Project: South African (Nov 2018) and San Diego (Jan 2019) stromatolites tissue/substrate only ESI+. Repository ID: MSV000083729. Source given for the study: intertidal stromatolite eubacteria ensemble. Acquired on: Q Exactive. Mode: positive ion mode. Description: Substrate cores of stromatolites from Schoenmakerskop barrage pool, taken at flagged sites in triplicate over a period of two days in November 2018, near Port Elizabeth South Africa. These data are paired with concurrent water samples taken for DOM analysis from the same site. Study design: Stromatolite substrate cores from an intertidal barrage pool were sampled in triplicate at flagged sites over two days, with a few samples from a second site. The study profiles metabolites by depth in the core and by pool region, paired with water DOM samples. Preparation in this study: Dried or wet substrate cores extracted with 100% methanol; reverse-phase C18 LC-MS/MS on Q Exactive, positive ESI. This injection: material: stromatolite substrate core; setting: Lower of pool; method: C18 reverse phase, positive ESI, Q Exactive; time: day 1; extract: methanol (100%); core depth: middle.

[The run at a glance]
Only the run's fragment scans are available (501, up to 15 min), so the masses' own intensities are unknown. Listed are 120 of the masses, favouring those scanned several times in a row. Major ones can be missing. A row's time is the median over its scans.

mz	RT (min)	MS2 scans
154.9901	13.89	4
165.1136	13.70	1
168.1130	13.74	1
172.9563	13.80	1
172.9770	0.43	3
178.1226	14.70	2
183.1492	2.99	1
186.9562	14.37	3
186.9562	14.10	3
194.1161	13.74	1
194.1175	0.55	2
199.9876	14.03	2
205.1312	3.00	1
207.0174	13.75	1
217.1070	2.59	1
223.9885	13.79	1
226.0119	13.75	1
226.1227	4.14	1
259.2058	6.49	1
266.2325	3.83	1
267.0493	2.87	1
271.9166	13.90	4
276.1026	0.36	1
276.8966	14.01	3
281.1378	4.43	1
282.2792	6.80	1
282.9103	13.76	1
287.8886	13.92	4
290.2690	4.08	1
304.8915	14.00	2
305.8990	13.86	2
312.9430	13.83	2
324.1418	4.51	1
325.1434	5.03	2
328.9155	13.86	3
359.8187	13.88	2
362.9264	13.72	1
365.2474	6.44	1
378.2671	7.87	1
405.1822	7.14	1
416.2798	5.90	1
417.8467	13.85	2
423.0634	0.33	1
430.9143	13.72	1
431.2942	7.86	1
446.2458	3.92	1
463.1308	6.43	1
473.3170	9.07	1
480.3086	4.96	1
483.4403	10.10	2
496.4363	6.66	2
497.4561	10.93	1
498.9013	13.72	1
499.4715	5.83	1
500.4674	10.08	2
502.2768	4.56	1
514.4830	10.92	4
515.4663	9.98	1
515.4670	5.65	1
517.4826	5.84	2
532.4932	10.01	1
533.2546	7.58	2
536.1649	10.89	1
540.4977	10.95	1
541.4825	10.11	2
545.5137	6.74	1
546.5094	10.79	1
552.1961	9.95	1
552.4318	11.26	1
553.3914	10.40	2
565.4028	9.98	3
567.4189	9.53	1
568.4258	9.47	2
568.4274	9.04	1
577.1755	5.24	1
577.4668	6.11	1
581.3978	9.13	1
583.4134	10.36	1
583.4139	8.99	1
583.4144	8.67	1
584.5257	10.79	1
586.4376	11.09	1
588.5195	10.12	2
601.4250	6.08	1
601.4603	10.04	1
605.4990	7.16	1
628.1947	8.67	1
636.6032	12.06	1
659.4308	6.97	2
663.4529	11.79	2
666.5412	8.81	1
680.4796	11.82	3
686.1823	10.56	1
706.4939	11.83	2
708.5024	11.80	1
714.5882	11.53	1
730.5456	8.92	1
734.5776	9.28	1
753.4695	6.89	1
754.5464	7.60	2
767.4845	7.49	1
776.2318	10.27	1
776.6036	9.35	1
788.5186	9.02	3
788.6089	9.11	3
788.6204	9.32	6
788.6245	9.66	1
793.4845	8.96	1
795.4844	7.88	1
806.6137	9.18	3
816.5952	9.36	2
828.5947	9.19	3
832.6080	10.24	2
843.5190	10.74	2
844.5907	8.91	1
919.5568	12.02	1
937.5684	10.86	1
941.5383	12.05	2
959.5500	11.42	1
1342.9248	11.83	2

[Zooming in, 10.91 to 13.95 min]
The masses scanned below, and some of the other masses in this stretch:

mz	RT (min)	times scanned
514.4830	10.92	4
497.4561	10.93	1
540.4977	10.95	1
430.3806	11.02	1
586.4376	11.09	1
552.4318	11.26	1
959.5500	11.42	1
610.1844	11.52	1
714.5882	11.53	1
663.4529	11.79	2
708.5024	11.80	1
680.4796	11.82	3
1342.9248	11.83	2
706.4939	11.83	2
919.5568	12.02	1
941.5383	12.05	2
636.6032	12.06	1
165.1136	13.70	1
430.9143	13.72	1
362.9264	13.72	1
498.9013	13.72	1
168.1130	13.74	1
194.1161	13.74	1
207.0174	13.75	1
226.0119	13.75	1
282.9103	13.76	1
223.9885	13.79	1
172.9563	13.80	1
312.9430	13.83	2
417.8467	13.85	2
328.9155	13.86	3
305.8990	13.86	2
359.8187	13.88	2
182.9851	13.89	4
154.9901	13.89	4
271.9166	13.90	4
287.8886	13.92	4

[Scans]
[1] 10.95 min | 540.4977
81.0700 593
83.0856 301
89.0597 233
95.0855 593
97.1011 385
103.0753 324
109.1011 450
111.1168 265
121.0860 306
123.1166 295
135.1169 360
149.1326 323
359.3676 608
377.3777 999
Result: Tentative formulas, best first: C33H66NO4+ 0.58. Under C33H66NO4+: fragment formulas: 377.3777 C26H49O+, 149.1326 C11H17+, 135.1169 C10H15+, 123.1166 C9H15+, 121.0860 C5H13O3+, 111.1168 C8H15+, 109.1011 C8H13+, 103.0753 C5H11O2+, 97.1011 C7H13+, 95.0855 C7H11+, 83.0856 C6H11+, 81.0700 C6H9+. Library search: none.

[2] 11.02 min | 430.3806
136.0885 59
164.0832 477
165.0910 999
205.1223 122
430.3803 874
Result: Tentative formulas, best first: C27H48N3O+ 0.48. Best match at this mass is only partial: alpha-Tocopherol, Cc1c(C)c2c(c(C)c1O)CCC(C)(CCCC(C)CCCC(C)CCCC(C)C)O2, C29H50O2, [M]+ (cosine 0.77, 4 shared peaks).

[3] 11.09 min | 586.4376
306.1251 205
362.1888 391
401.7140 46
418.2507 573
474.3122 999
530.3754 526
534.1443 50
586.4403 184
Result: Likely formula C36H60NO3P ([M+H]+, ion C36H61NO3P+). (p = 0.81). Class: Benzene and substituted derivatives.
Peak formulas, by exact mass: 586.4403: C36H61NO3P+ (precursor); 530.3754: C32H53NO3P+; 474.3122: C28H45NO3P+; 418.2507: C24H37NO3P+; 362.1888: C20H29NO3P+
Structure candidates for C36H60NO3P [M+H]+, most likely first: CCCCN(CCCC)P(=O)(Oc1ccc(C(C)(C)C)cc1C(C)(C)C)Oc1ccc(C(C)(C)C)cc1C(C)(C)C (in silico) (0.11); CC(C)(C)c1cc(C(C)(C)C)c(OP(N)(=O)Oc2c(C(C)(C)C)cc(C(C)(C)C)cc2C(C)(C)C)c(C(C)(C)C)c1 (in silico) (0.03); other (0.86)

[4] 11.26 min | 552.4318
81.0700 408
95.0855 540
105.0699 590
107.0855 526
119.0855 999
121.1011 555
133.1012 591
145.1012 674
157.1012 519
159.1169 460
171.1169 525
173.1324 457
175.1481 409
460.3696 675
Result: Small ions: 159.1169 C12H15+, 157.1012 C12H13+, 145.1012 C11H13+, 133.1012 C10H13+, 119.0855 C9H11+, 105.0699 C8H9+, 95.0855 C7H11+, 81.0700 C6H9+. No confident formula. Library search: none.

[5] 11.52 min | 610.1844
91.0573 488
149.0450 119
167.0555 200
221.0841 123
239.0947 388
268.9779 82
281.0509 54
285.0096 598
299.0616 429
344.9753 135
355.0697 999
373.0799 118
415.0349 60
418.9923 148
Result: Likely siloxane background ion. (p = 0.95)

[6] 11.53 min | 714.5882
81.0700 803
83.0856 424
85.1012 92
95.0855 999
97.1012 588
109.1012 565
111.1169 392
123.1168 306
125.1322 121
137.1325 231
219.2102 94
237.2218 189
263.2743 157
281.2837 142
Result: Tentatively 2,3-diacetyloxypropyl 12-hexadecanoyloxyoctadecanoate, CCCCCCCCCCCCCCCC(=O)OC(CCCCCC)CCCCCCCCCCC(=O)OCC(COC(C)=O)OC(C)=O or a related isomer (C41H76O8, [M+NH4]+). (p = 0.51).
Peak formulas, by exact mass: 281.2837: C19H37O+; 263.2743: C19H35+; 237.2218: C16H29O+; 219.2102: C16H27+; 137.1325: C10H17+; 125.1322: C9H17+; 123.1168: C9H15+; 111.1169: C8H15+; 109.1012: C8H13+; 97.1012: C7H13+; 95.0855: C7H11+; 85.1012: C6H13+; 83.0856: C6H11+; 81.0700: C6H9+

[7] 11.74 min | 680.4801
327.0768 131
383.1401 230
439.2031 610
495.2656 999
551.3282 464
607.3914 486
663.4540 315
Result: [M+NH4]+ of C42H63O4P, probably Tris(2,4-di-tert-butylphenyl)phosphate, CC(C)(C)c1ccc(OP(=O)(Oc2ccc(C(C)(C)C)cc2C(C)(C)C)Oc2ccc(C(C)(C)C)cc2C(C)(C)C)c(C(C)(C)C)c1. (p = 0.84). Class: Organic phosphoric acids and derivatives.
Peak formulas, by exact mass: 663.4540: C42H64O4P+; 607.3914: C38H56O4P+; 551.3282: C34H48O4P+; 495.2656: C30H40O4P+; 439.2031: C26H32O4P+; 383.1401: C22H24O4P+; 327.0768: C18H16O4P+
Structure candidates for C42H63O4P [M+NH4]+, most likely first: Tris(2,4-di-tert-butylphenyl)phosphate, CC(C)(C)c1ccc(OP(=O)(Oc2ccc(C(C)(C)C)cc2C(C)(C)C)Oc2ccc(C(C)(C)C)cc2C(C)(C)C)c(C(C)(C)C)c1 (0.84); other (0.16)

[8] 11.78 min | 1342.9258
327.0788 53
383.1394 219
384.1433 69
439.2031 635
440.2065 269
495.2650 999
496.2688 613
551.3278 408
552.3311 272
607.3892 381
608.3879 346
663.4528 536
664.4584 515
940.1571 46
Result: Comes out with scan 7, and the two masses fit one molecule, C42H63O4P, as [M+NH4]+ there and [2M+NH4]+ here. So this ion is probably C84H130NO8P2+.

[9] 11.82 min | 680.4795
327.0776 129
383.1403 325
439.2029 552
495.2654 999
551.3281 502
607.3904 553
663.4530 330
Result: [M+NH4]+ of C42H63O4P, probably Tris(2,4-di-tert-butylphenyl)phosphate, CC(C)(C)c1ccc(OP(=O)(Oc2ccc(C(C)(C)C)cc2C(C)(C)C)Oc2ccc(C(C)(C)C)cc2C(C)(C)C)c(C(C)(C)C)c1. (p = 0.84). Class: Organic phosphoric acids and derivatives.
Peak formulas, by exact mass: 663.4530: C42H64O4P+; 607.3904: C38H56O4P+; 551.3281: C34H48O4P+; 495.2654: C30H40O4P+; 439.2029: C26H32O4P+; 383.1403: C22H24O4P+
Structure candidates for C42H63O4P [M+NH4]+, most likely first: Tris(2,4-di-tert-butylphenyl)phosphate, CC(C)(C)c1ccc(OP(=O)(Oc2ccc(C(C)(C)C)cc2C(C)(C)C)Oc2ccc(C(C)(C)C)cc2C(C)(C)C)c(C(C)(C)C)c1 (0.84); other (0.16)

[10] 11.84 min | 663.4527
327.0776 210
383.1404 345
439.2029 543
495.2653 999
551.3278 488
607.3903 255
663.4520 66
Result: Elutes with scan 7, and together they fit one molecule, C42H63O4P, as [M+NH4]+ there and [M+H]+ here. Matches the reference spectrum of Tris(2,4-di-tert-butylphenyl)phosphate. Formula C42H63O4P, ion [M+H]+, structure CC(C)(C)c1ccc(OP(=O)(Oc2ccc(C(C)(C)C)cc2C(C)(C)C)Oc2ccc(C(C)(C)C)cc2C(C)(C)C)c(C(C)(C)C)c1. Class: Organic phosphoric acids and derivatives.
Peak formulas, by exact mass: 663.4520: C42H64O4P+ (precursor); 607.3903: C38H56O4P+; 551.3278: C34H48O4P+; 495.2653: C30H40O4P+; 439.2029: C26H32O4P+; 383.1404: C22H24O4P+

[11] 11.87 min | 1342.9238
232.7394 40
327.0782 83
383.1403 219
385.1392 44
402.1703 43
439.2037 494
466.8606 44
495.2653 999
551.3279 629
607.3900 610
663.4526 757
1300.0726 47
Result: Comes out with scan 7, and the two masses fit one molecule, C42H63O4P, as [M+NH4]+ there and [2M+NH4]+ here. So this ion is probably C84H130NO8P2+.

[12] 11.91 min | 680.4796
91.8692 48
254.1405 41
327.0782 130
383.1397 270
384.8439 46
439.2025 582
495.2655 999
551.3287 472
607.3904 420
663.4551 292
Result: [M+NH4]+ of C42H63O4P, probably Tris(2,4-di-tert-butylphenyl)phosphate, CC(C)(C)c1ccc(OP(=O)(Oc2ccc(C(C)(C)C)cc2C(C)(C)C)Oc2ccc(C(C)(C)C)cc2C(C)(C)C)c(C(C)(C)C)c1. (p = 0.83). Class: Organic phosphoric acids and derivatives.
Peak formulas, by exact mass: 663.4551: C42H64O4P+; 607.3904: C38H56O4P+; 551.3287: C34H48O4P+; 495.2655: C30H40O4P+; 439.2025: C26H32O4P+; 383.1397: C22H24O4P+
Structure candidates for C42H63O4P [M+NH4]+, most likely first: Tris(2,4-di-tert-butylphenyl)phosphate, CC(C)(C)c1ccc(OP(=O)(Oc2ccc(C(C)(C)C)cc2C(C)(C)C)Oc2ccc(C(C)(C)C)cc2C(C)(C)C)c(C(C)(C)C)c1 (0.83); other (0.17)

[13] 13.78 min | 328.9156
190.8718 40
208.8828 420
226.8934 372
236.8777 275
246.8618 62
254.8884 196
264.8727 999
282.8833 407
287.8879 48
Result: Likely inorganic or metal-containing ion. (p = 0.80)

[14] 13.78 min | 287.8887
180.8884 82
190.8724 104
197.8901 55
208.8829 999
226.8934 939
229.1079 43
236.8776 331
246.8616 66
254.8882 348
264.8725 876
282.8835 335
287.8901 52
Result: Likely inorganic or metal-containing ion. (p = 0.80)

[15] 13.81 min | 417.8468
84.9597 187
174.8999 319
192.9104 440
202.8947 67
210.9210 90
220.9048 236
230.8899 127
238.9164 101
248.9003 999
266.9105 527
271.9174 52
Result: Likely inorganic or metal-containing ion. (p = 0.80)

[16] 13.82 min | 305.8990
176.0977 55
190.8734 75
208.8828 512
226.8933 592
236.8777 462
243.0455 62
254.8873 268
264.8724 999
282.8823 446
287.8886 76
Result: Likely inorganic or metal-containing ion. (p = 0.80)

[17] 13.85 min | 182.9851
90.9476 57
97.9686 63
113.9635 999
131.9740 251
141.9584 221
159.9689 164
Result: Likely inorganic or metal-containing ion. (p = 0.80)

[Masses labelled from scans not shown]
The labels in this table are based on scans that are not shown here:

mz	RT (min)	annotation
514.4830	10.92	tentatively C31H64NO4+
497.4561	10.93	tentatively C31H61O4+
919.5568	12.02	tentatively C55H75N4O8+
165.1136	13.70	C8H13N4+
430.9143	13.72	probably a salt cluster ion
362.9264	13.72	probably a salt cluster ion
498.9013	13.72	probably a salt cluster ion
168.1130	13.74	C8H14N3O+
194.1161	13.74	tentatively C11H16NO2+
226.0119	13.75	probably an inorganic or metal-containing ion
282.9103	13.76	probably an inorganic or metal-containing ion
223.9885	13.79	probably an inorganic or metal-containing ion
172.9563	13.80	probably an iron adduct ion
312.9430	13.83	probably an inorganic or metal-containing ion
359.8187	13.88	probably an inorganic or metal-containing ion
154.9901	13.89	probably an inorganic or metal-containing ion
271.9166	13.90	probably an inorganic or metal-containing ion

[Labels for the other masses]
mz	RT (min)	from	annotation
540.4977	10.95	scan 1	no label
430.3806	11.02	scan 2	no label
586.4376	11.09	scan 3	probably C36H60NO3P [M+H]+
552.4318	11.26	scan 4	no label
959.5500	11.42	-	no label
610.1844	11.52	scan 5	probably a siloxane background ion
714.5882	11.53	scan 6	tentatively 2,3-diacetyloxypropyl 12-hexadecanoyloxyoctadecanoate or an isomer, C41H76O8 [M+NH4]+
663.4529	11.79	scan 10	putatively Tris(2,4-di-tert-butylphenyl)phosphate, C42H63O4P [M+H]+, usually a lab contaminant
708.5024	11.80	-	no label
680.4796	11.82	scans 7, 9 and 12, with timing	probably [M+NH4]+ of the molecule that gives 663.4529 (putatively Tris(2,4-di-tert-butylphenyl)phosphate), usually a lab contaminant
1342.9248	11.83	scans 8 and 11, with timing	probably [2M+NH4]+ of the molecule that gives 663.4529 (putatively Tris(2,4-di-tert-butylphenyl)phosphate), usually a lab contaminant
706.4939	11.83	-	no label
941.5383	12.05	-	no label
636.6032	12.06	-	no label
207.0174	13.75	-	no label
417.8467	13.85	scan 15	probably an inorganic or metal-containing ion
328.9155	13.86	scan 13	probably an inorganic or metal-containing ion
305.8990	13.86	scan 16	probably an inorganic or metal-containing ion
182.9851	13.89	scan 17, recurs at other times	probably an inorganic or metal-containing ion (perhaps background, or a peak's tail)
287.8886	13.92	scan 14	probably an inorganic or metal-containing ion

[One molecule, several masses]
- At 11.79 min, 3 masses probably come from one molecule, putatively Tris(2,4-di-tert-butylphenyl)phosphate (C42H63O4P), usually a lab contaminant: 663.4529 [M+H]+, 680.4796 [M+NH4]+ and 1342.9248 [2M+NH4]+.